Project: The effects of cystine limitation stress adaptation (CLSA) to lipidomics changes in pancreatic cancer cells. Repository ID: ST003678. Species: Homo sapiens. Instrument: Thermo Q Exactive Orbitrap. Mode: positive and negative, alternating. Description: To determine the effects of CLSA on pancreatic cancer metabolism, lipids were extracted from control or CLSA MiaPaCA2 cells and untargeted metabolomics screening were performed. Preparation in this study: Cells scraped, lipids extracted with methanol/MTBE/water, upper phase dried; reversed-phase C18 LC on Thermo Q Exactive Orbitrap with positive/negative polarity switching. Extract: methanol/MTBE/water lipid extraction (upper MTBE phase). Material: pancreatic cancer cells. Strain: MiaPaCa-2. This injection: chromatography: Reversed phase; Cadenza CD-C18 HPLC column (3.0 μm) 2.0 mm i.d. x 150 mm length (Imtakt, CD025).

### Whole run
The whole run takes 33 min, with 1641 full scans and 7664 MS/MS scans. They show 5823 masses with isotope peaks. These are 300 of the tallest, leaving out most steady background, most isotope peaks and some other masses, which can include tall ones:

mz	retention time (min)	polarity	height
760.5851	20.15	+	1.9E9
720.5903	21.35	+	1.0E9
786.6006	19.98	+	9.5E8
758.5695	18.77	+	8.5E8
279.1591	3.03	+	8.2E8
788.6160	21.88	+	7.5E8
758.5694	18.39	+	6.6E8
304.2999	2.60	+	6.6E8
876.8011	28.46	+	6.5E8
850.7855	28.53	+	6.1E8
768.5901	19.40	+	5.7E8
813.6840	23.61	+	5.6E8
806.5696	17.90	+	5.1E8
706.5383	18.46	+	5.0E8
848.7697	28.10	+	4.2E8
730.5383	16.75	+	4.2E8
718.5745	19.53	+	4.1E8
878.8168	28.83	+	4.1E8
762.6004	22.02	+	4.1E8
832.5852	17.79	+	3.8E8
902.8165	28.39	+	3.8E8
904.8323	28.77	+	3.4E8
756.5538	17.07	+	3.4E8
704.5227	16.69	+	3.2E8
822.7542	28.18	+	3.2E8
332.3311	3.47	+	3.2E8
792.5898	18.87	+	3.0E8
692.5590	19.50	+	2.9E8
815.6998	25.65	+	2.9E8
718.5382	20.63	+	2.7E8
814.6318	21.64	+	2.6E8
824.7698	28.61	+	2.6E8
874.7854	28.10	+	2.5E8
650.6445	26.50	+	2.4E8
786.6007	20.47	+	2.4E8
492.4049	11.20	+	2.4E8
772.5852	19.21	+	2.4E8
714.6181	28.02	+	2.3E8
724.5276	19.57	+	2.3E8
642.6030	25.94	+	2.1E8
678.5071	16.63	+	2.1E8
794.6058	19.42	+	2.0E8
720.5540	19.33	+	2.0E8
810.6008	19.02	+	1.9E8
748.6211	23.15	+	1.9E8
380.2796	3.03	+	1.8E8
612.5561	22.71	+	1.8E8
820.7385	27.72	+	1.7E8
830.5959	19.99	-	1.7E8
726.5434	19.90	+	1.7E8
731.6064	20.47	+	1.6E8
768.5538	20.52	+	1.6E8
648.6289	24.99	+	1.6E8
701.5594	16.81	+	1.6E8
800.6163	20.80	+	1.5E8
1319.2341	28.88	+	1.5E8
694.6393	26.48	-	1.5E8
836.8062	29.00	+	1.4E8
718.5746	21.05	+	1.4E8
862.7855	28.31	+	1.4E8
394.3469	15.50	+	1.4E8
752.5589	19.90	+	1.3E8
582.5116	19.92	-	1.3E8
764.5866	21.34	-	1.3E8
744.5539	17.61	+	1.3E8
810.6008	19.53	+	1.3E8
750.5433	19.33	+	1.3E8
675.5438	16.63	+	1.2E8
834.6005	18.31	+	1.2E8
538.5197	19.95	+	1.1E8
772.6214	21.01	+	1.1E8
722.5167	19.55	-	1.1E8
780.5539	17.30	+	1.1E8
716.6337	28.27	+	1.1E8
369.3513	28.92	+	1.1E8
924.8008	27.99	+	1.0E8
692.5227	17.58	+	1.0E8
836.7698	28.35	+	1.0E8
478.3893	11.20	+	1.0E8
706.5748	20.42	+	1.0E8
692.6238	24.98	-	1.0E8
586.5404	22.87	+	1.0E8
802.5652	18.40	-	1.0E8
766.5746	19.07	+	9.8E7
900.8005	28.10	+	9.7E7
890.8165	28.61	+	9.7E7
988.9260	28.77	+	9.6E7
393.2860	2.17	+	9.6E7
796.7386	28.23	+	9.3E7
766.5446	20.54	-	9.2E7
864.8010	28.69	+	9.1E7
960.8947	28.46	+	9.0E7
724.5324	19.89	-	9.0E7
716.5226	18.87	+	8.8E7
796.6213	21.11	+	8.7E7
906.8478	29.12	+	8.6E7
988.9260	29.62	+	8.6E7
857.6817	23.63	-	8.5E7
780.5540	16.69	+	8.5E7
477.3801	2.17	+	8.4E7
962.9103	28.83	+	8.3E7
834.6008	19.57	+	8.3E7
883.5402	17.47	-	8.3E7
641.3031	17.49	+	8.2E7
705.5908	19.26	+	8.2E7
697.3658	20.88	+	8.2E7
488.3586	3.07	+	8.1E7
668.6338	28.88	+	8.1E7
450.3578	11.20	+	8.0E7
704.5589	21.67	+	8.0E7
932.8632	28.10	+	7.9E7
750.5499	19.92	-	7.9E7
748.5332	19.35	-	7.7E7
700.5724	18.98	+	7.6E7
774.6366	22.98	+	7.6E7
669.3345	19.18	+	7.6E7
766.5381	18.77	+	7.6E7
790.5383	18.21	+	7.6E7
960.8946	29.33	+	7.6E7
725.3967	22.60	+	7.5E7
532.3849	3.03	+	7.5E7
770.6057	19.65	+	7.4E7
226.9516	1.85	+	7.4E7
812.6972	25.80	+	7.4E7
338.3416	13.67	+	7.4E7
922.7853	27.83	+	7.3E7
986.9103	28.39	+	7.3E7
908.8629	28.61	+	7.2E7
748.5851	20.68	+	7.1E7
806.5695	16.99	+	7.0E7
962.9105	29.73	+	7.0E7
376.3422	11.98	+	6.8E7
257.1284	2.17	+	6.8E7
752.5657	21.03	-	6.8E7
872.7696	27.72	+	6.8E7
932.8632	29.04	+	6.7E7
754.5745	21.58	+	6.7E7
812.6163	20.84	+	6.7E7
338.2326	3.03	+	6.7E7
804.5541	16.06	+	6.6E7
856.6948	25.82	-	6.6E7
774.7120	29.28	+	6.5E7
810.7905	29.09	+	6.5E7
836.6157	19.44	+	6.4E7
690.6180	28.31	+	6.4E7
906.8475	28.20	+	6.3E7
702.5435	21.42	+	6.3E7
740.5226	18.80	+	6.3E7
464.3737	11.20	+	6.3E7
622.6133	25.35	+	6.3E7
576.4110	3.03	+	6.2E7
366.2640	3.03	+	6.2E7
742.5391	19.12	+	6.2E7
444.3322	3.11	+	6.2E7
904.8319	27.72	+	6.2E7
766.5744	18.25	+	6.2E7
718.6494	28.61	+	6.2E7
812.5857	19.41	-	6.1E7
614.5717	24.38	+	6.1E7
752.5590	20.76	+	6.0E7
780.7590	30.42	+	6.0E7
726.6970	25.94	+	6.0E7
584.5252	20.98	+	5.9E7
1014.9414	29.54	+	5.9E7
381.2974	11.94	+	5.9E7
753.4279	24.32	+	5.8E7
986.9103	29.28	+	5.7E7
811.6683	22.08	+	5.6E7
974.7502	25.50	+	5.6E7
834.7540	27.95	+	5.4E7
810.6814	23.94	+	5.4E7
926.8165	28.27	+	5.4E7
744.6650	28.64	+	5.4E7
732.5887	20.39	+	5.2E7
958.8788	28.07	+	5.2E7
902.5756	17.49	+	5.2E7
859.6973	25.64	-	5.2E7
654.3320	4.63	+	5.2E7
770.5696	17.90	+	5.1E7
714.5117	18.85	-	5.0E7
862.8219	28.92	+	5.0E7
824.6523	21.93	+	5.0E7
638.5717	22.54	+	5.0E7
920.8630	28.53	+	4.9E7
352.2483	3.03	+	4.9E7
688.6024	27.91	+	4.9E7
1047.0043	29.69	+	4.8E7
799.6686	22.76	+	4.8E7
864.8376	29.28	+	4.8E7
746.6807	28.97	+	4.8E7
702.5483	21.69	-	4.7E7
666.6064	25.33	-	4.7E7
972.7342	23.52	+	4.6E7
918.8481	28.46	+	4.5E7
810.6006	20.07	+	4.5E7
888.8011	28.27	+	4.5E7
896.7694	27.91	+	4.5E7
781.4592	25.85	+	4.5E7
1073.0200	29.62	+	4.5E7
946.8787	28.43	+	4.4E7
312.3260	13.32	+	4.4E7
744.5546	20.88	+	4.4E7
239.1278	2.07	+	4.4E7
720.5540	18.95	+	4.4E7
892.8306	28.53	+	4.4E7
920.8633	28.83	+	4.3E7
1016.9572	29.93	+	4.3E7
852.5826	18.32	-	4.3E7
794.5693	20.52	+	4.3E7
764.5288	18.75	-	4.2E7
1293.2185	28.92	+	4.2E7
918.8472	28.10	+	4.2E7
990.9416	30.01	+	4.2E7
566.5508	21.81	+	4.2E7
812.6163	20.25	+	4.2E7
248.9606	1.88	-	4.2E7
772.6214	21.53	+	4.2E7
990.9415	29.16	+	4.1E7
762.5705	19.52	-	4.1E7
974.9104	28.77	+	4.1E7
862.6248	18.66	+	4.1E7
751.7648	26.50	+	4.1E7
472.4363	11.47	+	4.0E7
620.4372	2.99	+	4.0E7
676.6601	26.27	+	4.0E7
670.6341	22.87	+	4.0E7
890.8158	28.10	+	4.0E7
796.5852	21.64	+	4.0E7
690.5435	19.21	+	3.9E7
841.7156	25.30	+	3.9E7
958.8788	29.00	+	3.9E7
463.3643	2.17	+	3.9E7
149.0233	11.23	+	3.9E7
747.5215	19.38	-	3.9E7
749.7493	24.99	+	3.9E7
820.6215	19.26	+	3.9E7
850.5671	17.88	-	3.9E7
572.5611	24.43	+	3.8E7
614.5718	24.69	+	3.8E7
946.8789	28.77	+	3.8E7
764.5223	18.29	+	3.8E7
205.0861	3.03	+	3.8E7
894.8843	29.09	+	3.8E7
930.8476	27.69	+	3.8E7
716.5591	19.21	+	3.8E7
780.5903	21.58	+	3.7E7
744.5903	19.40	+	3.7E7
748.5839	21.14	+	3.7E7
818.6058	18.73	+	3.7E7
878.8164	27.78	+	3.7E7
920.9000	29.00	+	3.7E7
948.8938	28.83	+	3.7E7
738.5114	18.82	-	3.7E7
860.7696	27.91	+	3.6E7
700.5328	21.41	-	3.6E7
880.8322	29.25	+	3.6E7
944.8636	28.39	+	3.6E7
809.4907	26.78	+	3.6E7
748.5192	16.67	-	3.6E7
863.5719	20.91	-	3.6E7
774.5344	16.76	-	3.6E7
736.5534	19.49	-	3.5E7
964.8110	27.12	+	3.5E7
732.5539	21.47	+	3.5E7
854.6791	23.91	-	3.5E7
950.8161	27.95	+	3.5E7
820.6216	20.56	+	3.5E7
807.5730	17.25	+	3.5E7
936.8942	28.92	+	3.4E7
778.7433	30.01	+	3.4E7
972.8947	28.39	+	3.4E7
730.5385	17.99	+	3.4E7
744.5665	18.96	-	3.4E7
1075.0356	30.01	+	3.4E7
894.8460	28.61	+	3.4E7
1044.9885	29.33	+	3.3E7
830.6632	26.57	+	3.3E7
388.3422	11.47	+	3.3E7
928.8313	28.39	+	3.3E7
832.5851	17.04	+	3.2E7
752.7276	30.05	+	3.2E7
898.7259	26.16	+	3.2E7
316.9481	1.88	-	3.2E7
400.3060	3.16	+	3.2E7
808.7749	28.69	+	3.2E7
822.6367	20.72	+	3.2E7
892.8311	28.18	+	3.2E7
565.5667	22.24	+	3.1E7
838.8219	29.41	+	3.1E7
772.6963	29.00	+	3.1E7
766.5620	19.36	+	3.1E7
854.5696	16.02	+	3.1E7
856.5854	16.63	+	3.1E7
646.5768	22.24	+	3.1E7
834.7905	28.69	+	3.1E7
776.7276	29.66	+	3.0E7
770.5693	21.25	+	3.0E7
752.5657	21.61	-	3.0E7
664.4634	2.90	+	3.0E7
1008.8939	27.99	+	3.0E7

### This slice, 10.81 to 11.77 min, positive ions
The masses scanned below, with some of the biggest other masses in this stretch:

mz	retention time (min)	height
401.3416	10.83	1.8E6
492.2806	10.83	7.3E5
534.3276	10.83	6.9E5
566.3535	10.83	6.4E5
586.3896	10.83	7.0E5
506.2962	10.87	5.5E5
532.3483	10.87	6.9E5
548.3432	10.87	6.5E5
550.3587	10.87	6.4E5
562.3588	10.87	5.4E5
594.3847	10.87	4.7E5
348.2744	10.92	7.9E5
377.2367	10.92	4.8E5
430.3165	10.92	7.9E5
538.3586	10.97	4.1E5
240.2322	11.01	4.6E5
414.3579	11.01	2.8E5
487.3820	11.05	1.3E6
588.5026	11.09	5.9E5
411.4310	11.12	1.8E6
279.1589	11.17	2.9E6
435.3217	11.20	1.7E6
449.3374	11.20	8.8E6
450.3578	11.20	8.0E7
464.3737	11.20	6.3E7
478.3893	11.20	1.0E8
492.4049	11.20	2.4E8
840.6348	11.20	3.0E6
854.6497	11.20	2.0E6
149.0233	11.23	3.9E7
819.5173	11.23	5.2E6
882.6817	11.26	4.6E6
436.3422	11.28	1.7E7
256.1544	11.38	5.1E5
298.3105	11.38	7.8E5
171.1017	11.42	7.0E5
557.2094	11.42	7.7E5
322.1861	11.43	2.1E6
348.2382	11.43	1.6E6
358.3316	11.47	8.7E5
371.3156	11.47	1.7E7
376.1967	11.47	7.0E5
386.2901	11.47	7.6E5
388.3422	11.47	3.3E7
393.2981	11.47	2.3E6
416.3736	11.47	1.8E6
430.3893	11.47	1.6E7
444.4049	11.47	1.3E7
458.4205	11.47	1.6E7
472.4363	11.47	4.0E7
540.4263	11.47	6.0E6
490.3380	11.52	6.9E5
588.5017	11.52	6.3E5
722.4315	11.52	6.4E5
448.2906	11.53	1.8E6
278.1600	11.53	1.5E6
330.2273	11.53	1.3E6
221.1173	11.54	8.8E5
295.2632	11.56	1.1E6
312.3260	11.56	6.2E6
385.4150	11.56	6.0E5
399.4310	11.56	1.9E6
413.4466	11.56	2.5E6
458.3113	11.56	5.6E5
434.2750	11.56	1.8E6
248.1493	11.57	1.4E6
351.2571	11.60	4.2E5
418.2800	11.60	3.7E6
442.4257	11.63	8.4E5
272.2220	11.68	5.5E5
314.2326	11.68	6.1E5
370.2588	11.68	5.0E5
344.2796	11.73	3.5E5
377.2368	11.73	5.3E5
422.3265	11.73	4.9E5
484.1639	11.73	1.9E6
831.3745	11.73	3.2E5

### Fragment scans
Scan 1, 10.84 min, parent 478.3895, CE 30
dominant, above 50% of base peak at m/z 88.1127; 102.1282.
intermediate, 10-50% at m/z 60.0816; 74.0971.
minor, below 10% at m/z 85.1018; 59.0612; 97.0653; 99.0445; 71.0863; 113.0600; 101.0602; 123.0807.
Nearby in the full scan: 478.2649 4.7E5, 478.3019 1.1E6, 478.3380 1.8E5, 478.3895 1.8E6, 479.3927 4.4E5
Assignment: Best ion formula, uncertain: C29H52NO4+. Class: Steroids and steroid derivatives.
Assigned peaks: m/z 99.0445 C5H7O2+; m/z 97.0653 C6H9O+; m/z 85.1018 C6H13+; m/z 71.0863 C5H11+

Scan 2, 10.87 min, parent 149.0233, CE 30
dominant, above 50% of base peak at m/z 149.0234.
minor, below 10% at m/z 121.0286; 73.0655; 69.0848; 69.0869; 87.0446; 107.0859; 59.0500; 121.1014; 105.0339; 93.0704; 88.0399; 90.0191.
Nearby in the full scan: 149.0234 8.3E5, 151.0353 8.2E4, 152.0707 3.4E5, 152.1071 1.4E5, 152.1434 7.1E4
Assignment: The ion is C8H5O3+.

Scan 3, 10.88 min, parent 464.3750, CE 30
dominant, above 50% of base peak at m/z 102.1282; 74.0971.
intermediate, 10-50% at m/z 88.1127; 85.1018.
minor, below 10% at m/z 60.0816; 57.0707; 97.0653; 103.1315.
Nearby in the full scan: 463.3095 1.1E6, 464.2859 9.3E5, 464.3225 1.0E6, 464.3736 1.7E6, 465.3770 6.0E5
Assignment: Best ion formula, uncertain: C28H50NO4+. A better scan would help confirm this. The spectrum may be mixed.
Assigned peaks: m/z 102.1282 C6H16N+; m/z 88.1127 C5H14N+; m/z 85.1018 C6H13+; m/z 74.0971 C4H12N+; m/z 60.0816 C3H10N+

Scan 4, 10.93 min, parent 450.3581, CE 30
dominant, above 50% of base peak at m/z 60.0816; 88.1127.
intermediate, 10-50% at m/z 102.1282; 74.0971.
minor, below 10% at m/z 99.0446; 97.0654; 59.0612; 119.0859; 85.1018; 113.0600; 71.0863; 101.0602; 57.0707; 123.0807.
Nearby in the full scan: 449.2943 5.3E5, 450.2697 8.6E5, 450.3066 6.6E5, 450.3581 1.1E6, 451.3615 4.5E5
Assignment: Best ion formula, uncertain: C27H48NO4+. The call may need more than this one scan. The spectrum may be mixed.
Assigned peaks: m/z 119.0859 C9H11+; m/z 99.0446 C5H7O2+; m/z 97.0654 C6H9O+; m/z 85.1018 C6H13+

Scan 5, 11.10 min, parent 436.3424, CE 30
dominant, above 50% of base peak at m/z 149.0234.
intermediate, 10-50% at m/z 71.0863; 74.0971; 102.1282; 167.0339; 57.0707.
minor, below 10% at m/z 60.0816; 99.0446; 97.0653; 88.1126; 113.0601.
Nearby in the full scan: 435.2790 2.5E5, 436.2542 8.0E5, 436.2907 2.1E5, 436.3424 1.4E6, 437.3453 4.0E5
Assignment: Ion C26H46NO4+, likely [M+NH4]+ of C26H42O4; structure open. Class: Benzene and substituted derivatives.
Assigned peaks: m/z 167.0339 C8H7O4+; m/z 149.0234 C8H5O3+; m/z 99.0446 C5H7O2+; m/z 97.0653 C6H9O+; m/z 71.0863 C5H11+; m/z 57.0707 C4H9+

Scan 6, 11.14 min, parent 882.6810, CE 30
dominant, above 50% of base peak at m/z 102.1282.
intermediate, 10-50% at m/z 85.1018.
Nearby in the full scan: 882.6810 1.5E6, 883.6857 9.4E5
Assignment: By mass alone: 102.1282 C6H16N+, 85.1018 C6H13+. Formula: undetermined. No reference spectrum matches.

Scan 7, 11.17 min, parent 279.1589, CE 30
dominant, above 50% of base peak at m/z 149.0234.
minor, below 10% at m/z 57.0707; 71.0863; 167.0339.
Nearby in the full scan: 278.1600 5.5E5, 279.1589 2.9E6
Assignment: [M+H]+ of C16H22O4; best candidate, uncertain: MEHP, CCCCC(CC)COC(=O)c1ccccc1C(=O)O.
Assigned peaks: m/z 149.0234 C8H5O3+; m/z 71.0863 C5H11+; m/z 57.0707 C4H9+
Candidates for C16H22O4 [M+H]+, with the chance of each: MEHP, CCCCC(CC)COC(=O)c1ccccc1C(=O)O: 66%; Octyl hydrogen phthalate, CCCCCCCCOC(=O)c1ccccc1C(=O)O: 4%; other: 30%

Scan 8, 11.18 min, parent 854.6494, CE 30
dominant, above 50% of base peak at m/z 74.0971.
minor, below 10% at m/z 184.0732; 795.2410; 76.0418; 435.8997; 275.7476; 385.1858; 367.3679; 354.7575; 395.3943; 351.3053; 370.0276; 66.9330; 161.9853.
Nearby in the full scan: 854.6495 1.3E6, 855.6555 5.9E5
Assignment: Best ion formula, uncertain: C52H88NO8+. This ion alone may not settle the call.
Assigned peaks: m/z 74.0971 C4H12N+

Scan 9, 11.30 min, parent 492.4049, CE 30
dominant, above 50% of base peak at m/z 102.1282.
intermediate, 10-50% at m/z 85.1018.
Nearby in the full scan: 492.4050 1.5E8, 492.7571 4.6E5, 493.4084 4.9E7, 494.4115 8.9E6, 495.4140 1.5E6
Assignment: Best ion formula, uncertain: C30H54NO4+.
Assigned peaks: m/z 85.1018 C6H13+

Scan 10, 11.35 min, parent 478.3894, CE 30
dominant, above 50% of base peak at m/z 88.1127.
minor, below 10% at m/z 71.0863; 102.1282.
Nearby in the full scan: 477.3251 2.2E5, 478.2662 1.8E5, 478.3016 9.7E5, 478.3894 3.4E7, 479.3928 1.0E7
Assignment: Best ion formula, uncertain: C29H52NO4+.
Assigned peaks: m/z 88.1127 C5H14N+; m/z 71.0863 C5H11+

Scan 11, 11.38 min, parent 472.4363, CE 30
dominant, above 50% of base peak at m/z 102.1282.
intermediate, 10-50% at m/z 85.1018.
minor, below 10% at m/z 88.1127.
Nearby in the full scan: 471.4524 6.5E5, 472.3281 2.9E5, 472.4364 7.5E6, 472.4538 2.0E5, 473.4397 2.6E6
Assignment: Best ion formula, uncertain: C28H58NO4+.
Assigned peaks: m/z 102.1282 C6H16N+; m/z 85.1018 C6H13+

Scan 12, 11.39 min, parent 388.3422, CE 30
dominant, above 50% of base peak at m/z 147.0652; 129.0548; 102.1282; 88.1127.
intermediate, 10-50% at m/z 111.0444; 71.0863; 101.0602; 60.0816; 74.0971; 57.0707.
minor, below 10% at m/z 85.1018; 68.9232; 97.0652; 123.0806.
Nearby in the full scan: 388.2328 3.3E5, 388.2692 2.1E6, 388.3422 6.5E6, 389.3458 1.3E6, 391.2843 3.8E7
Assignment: The ion is C22H46NO4+. Class: Fatty Acyls.
Assigned peaks: m/z 147.0652 C6H11O4+; m/z 129.0548 C6H9O3+; m/z 111.0444 C6H7O2+; m/z 101.0602 C5H9O2+; m/z 85.1018 C6H13+; m/z 71.0863 C5H11+; m/z 57.0707 C4H9+

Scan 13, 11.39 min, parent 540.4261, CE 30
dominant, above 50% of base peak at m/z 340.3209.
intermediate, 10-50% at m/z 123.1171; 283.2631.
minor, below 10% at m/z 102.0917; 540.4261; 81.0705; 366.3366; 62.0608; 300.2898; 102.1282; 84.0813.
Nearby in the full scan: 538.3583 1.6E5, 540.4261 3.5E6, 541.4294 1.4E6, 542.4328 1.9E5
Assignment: The ion is C31H58NO6+. Class: Fatty Acyls.
Assigned peaks: m/z 540.4261 precursor; m/z 366.3366 C23H44NO2+; m/z 340.3209 C21H42NO2+; m/z 283.2631 C18H35O2+; m/z 123.1171 C9H15+; m/z 102.0917 C5H12NO+; m/z 81.0705 C6H9+

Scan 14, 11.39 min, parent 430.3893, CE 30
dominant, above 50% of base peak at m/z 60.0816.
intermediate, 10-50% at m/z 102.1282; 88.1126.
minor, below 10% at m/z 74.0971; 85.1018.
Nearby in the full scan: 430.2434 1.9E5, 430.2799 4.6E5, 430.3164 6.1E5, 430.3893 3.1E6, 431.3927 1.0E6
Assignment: Best ion formula, uncertain: C25H52NO4+.
Assigned peaks: m/z 102.1282 C6H16N+; m/z 88.1126 C5H14N+; m/z 74.0971 C4H12N+; m/z 60.0816 C3H10N+

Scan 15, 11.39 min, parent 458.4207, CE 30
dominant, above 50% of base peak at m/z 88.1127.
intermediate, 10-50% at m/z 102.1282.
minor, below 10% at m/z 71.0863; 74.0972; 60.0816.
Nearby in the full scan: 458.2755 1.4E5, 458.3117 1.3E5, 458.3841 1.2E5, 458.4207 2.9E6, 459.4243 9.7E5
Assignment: Best ion formula, uncertain: C27H56NO4+. A better scan would help confirm this.
Assigned peaks: m/z 71.0863 C5H11+

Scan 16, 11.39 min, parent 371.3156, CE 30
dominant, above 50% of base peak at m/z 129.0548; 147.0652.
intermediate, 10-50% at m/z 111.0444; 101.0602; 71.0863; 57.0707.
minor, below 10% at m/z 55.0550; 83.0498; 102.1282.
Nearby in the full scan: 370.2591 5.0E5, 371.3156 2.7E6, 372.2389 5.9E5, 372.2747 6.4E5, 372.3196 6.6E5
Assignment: Appears at about the same time as scan 12, and together they fit one molecule, C22H42O4, as [M+NH4]+ there and [M+H]+ here. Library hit: Di(2-ethylhexyl) adipate; C22H42O4; [M+H]+; C(CCCC(=O)OCC(CC)CCCC)C(=O)OCC(CC)CCCC. A positional isomer or stereoisomer could give the same spectrum.
Assigned peaks: m/z 147.0652 C6H11O4+; m/z 129.0548 C6H9O3+; m/z 111.0444 C6H7O2+; m/z 101.0602 C5H9O2+; m/z 83.0498 C5H7O+; m/z 71.0863 C5H11+; m/z 57.0707 C4H9+; m/z 55.0550 C4H7+

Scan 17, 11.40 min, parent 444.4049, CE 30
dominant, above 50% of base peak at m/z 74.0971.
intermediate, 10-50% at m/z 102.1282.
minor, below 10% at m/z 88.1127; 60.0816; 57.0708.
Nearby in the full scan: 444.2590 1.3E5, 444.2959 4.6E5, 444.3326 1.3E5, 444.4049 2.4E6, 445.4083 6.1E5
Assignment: Best ion formula, uncertain: C26H54NO4+.

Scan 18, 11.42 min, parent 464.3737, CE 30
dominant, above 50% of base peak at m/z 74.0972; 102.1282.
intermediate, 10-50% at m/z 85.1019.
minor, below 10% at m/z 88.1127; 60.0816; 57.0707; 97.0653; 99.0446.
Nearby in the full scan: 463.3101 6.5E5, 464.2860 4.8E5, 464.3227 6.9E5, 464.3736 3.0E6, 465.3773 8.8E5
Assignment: Precursor ion composition C28H50NO4+; no structure assigned.
Assigned peaks: m/z 102.1282 C6H16N+; m/z 88.1127 C5H14N+; m/z 85.1019 C6H13+; m/z 74.0972 C4H12N+; m/z 60.0816 C3H10N+; m/z 57.0707 C4H9+

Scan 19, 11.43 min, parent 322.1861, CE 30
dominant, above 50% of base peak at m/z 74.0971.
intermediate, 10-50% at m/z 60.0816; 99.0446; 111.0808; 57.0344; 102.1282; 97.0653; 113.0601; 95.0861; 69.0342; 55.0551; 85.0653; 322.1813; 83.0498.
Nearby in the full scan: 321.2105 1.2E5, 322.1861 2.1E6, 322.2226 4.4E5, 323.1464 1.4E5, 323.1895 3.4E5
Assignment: Best ion formula, uncertain: C14H28NO7+.
Assigned peaks: m/z 113.0601 C6H9O2+; m/z 111.0808 C7H11O+; m/z 99.0446 C5H7O2+; m/z 97.0653 C6H9O+; m/z 95.0861 C7H11+; m/z 85.0653 C5H9O+; m/z 83.0498 C5H7O+; m/z 69.0342 C4H5O+; m/z 57.0344 C3H5O+; m/z 55.0551 C4H7+

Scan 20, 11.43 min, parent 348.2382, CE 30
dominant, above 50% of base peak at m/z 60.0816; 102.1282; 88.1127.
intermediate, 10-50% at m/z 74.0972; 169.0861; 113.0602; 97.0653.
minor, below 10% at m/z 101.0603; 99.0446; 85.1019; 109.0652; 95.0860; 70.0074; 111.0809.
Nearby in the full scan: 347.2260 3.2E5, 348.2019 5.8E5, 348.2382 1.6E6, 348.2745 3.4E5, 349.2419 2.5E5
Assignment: Best ion formula, uncertain: C17H34NO6+.
Assigned peaks: m/z 169.0861 C9H13O3+; m/z 113.0602 C6H9O2+; m/z 109.0652 C7H9O+; m/z 101.0603 C5H9O2+; m/z 99.0446 C5H7O2+; m/z 97.0653 C6H9O+; m/z 95.0860 C7H11+; m/z 85.1019 C6H13+

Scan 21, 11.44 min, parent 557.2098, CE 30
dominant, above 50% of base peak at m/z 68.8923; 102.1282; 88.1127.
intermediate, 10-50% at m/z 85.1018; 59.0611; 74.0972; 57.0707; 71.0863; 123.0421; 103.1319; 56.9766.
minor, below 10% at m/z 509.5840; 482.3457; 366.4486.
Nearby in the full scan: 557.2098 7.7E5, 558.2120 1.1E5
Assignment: By mass alone: 102.1282 C6H16N+, 88.1127 C5H14N+, 85.1018 C6H13+, 74.0972 C4H12N+, 71.0863 C5H11+, 59.0611 C2H7N2+, 57.0707 C4H9+. Formula: undetermined. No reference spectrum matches.

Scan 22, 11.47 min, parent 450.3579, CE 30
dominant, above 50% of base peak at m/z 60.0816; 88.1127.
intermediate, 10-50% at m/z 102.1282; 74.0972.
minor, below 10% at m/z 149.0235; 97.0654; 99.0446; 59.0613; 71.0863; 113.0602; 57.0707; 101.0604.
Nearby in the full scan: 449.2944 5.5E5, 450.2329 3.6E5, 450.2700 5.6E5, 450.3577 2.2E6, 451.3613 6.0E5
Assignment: Best ion formula, uncertain: C27H48NO4+.
Assigned peaks: m/z 149.0235 C8H5O3+; m/z 102.1282 C6H16N+; m/z 97.0654 C6H9O+; m/z 88.1127 C5H14N+; m/z 74.0972 C4H12N+; m/z 60.0816 C3H10N+

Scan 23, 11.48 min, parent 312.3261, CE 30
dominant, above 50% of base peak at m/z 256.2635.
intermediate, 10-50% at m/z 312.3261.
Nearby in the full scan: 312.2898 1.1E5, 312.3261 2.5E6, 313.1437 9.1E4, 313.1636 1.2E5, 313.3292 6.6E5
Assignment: The ion is C20H42NO+.
Assigned peaks: m/z 312.3261 precursor; m/z 256.2635 C16H34NO+

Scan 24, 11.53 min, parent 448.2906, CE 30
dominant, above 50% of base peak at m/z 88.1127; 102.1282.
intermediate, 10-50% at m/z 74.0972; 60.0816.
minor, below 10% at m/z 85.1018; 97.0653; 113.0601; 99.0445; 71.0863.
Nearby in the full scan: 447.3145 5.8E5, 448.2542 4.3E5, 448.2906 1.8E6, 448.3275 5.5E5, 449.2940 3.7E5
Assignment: Formula candidates: C22H42NO8+ 0.89. Under C22H42NO8+: fragment formulas: 97.0653 C6H9O+, 85.1018 C6H13+. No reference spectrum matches.

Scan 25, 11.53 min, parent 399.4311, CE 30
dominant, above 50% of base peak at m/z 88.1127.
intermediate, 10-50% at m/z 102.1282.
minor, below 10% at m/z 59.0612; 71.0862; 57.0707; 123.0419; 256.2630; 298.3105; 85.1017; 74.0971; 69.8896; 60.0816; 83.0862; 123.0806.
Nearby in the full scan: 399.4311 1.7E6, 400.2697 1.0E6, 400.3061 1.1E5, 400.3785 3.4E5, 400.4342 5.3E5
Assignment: Formula candidates: C25H55N2O+ 0.52. If right, neutral C25H54N2O, [M+H]+. Under C25H55N2O+: fragments: 298.3105 C19H40NO+, 256.2630 C16H34NO+, 102.1282 C6H16N+, 88.1127 C5H14N+, 85.1017 C6H13+, 74.0971 C4H12N+, 71.0862 C5H11+, 59.0612 C2H7N2+, 57.0707 C4H9+. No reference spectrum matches.

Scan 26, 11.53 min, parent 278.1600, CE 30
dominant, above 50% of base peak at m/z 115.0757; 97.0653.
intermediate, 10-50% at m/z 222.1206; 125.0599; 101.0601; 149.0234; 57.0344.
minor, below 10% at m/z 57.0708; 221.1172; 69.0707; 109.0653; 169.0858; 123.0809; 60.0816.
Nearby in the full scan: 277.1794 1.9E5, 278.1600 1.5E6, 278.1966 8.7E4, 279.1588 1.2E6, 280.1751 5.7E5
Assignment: Ion C12H24NO6+, likely [M+NH4]+ of C12H20O6; structure open.
Assigned peaks: m/z 169.0858 C9H13O3+; m/z 149.0234 C8H5O3+; m/z 125.0599 C7H9O2+; m/z 123.0809 C8H11O+; m/z 115.0757 C6H11O2+; m/z 109.0653 C7H9O+; m/z 101.0601 C5H9O2+; m/z 97.0653 C6H9O+; m/z 69.0707 C5H9+; m/z 57.0708 C4H9+; m/z 57.0344 C3H5O+

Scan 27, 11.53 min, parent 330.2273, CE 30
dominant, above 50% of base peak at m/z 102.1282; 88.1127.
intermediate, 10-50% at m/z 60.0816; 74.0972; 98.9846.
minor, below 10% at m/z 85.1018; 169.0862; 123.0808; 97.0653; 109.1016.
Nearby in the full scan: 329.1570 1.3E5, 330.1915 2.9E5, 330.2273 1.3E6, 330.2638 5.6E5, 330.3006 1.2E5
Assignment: Best ion formula, uncertain: C17H32NO5+. This ion alone may not settle the call.
Assigned peaks: m/z 169.0862 C9H13O3+; m/z 123.0808 C8H11O+; m/z 102.1282 C6H16N+; m/z 97.0653 C6H9O+; m/z 88.1127 C5H14N+; m/z 85.1018 C6H13+; m/z 74.0972 C4H12N+; m/z 60.0816 C3H10N+

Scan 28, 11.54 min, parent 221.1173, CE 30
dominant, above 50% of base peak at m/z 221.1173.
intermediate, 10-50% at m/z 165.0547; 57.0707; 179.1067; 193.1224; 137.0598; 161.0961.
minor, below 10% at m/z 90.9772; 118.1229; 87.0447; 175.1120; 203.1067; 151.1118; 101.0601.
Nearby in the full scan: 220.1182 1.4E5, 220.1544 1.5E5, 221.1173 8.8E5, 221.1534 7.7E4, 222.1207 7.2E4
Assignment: Ion C13H17O3+, likely [M+H]+ of C13H16O3; structure open.
Assigned peaks: m/z 221.1173 precursor; m/z 203.1067 C13H15O2+; m/z 193.1224 C12H17O2+; m/z 179.1067 C11H15O2+; m/z 175.1120 C12H15O+; m/z 165.0547 C9H9O3+; m/z 161.0961 C11H13O+; m/z 151.1118 C10H15O+; m/z 137.0598 C8H9O2+; m/z 101.0601 C5H9O2+; m/z 87.0447 C4H7O2+; m/z 57.0707 C4H9+

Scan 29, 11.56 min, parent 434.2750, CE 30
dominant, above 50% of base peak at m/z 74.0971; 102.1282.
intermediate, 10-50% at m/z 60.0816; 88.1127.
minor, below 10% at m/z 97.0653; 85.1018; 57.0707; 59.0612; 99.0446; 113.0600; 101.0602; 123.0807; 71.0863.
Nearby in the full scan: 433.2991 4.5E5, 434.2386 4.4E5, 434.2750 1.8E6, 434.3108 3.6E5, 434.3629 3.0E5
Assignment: Formula candidates: C21H40NO8+ 0.89. Under C21H40NO8+: fragments: 97.0653 C6H9O+, 85.1018 C6H13+, 57.0707 C4H9+. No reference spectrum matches.

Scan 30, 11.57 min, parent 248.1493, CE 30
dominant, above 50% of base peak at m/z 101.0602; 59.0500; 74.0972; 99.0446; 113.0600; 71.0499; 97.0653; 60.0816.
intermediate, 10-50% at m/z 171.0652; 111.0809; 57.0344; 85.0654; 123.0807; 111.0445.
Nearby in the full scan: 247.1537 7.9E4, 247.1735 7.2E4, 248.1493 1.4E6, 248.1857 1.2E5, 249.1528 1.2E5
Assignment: Best ion formula, uncertain: C11H22NO5+.
Assigned peaks: m/z 171.0652 C8H11O4+; m/z 123.0807 C8H11O+; m/z 113.0600 C6H9O2+; m/z 111.0809 C7H11O+; m/z 111.0445 C6H7O2+; m/z 101.0602 C5H9O2+; m/z 99.0446 C5H7O2+; m/z 97.0653 C6H9O+; m/z 85.0654 C5H9O+; m/z 71.0499 C4H7O+; m/z 59.0500 C3H7O+; m/z 57.0344 C3H5O+

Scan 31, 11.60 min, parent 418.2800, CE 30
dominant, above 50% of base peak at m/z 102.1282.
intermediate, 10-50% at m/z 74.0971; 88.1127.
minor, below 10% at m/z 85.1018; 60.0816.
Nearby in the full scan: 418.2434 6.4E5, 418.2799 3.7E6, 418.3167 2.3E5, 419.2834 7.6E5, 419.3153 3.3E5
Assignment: Best ion formula, uncertain: C21H40NO7+. The call may need more than this one scan.
Assigned peaks: m/z 85.1018 C6H13+

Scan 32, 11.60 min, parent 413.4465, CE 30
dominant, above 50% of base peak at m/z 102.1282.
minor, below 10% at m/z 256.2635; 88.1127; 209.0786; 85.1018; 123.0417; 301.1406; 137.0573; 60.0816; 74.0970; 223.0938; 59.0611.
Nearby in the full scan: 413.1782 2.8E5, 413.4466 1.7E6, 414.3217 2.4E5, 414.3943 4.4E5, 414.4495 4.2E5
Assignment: Formula candidates: C26H57N2O+ 0.78. If right, neutral C26H56N2O, [M+H]+. Under C26H57N2O+: assigned product ions: 256.2635 C16H34NO+, 102.1282 C6H16N+, 88.1127 C5H14N+, 85.1018 C6H13+. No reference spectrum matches.

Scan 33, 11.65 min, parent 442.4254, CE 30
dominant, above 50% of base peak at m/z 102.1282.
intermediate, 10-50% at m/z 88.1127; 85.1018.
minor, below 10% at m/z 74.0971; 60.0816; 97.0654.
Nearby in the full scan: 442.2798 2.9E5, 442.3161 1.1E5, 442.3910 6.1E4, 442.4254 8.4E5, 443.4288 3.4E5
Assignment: The ion is C27H56NO3+.
Assigned peaks: m/z 85.1018 C6H13+

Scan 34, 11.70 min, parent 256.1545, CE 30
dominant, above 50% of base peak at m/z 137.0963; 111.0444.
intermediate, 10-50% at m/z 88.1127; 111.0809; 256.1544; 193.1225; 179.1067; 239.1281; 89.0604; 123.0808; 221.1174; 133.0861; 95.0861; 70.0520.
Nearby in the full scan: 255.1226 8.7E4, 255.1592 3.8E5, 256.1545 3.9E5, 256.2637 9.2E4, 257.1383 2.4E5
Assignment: The ion is C13H22NO4+.
Assigned peaks: m/z 256.1544 precursor; m/z 239.1281 C13H19O4+; m/z 221.1174 C13H17O3+; m/z 193.1225 C12H17O2+; m/z 179.1067 C11H15O2+; m/z 137.0963 C9H13O+; m/z 133.0861 C6H13O3+; m/z 123.0808 C8H11O+; m/z 111.0809 C7H11O+; m/z 111.0444 C6H7O2+; m/z 95.0861 C7H11+; m/z 89.0604 C4H9O2+

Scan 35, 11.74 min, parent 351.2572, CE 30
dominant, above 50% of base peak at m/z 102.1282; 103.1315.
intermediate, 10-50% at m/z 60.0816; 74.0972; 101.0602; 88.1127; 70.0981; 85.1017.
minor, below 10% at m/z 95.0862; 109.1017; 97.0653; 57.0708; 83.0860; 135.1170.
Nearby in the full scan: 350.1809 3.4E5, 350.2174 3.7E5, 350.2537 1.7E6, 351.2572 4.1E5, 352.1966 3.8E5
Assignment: Best ion formula, uncertain: C17H36NO6+. What was isolated is the M+1 isotope of that ion.

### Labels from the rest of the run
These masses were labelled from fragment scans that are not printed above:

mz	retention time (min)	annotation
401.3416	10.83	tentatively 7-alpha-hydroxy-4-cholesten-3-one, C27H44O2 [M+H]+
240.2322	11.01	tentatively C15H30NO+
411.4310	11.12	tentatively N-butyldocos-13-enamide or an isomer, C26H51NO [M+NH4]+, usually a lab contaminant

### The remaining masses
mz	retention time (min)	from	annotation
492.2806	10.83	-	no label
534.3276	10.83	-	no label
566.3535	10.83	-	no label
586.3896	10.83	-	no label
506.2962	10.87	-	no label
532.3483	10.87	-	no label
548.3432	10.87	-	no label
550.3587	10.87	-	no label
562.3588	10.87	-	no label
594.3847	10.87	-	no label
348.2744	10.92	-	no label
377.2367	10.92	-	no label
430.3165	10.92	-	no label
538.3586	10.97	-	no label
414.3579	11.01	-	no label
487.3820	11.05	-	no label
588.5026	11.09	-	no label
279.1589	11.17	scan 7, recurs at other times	tentatively MEHP, C16H22O4 [M+H]+, usually a lab contaminant (perhaps background, or a peak's tail)
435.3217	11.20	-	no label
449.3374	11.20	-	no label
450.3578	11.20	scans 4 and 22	tentatively C27H48NO4+ (the spectrum may be mixed)
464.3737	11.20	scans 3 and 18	tentatively C28H50NO4+ (the spectrum may be mixed)
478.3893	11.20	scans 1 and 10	tentatively C29H52NO4+
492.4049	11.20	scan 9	tentatively C30H54NO4+
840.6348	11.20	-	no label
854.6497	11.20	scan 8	tentatively C52H88NO8+
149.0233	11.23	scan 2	probably C8H5O3+
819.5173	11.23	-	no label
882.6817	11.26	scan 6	no label
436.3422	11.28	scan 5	probably C26H42O4 [M+NH4]+
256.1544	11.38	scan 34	C13H22NO4+
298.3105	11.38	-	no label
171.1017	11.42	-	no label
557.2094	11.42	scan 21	no label
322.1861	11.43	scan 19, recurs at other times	tentatively C14H28NO7+ (perhaps background, or a peak's tail)
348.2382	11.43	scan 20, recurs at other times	tentatively C17H34NO6+ (perhaps background, or a peak's tail)
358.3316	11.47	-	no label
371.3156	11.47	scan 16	putatively Di(2-ethylhexyl) adipate, C22H42O4 [M+H]+, usually a lab contaminant
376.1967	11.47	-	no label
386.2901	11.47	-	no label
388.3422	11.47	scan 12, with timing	probably [M+NH4]+ of the molecule that gives 371.3156 (putatively Di(2-ethylhexyl) adipate), usually a lab contaminant
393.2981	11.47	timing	probably [M+Na]+ of the molecule that gives 371.3156 (putatively Di(2-ethylhexyl) adipate), usually a lab contaminant
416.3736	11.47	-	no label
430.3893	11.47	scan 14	tentatively C25H52NO4+
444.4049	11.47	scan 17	tentatively C26H54NO4+
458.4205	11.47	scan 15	tentatively C27H56NO4+
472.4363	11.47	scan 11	tentatively C28H58NO4+
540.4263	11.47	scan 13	C31H58NO6+
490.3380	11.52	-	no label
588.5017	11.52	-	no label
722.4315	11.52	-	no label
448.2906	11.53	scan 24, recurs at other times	no label (perhaps background, or a peak's tail)
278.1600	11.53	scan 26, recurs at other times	probably C12H20O6 [M+NH4]+ (perhaps background, or a peak's tail)
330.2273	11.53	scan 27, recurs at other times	tentatively C17H32NO5+ (perhaps background, or a peak's tail)
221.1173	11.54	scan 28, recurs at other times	probably C13H16O3 [M+H]+ (perhaps background, or a peak's tail)
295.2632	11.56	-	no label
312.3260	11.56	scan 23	C20H42NO+
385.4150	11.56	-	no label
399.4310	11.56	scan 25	no label
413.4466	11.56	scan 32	no label
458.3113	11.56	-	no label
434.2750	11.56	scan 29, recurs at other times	no label (perhaps background, or a peak's tail)
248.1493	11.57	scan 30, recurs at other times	tentatively C11H22NO5+ (perhaps background, or a peak's tail)
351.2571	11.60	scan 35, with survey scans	probably an isotope peak of 350.2537
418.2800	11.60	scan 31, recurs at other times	tentatively C21H40NO7+ (perhaps background, or a peak's tail)
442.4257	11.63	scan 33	C27H56NO3+
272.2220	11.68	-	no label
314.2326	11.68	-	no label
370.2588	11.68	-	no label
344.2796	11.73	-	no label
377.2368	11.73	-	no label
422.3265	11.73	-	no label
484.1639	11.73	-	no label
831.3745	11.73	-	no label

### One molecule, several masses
- At 11.47 min, 3 masses probably come from one molecule, putatively Di(2-ethylhexyl) adipate (C22H42O4), usually a lab contaminant: 371.3156 [M+H]+, 393.2981 [M+Na]+ and 388.3422 [M+NH4]+.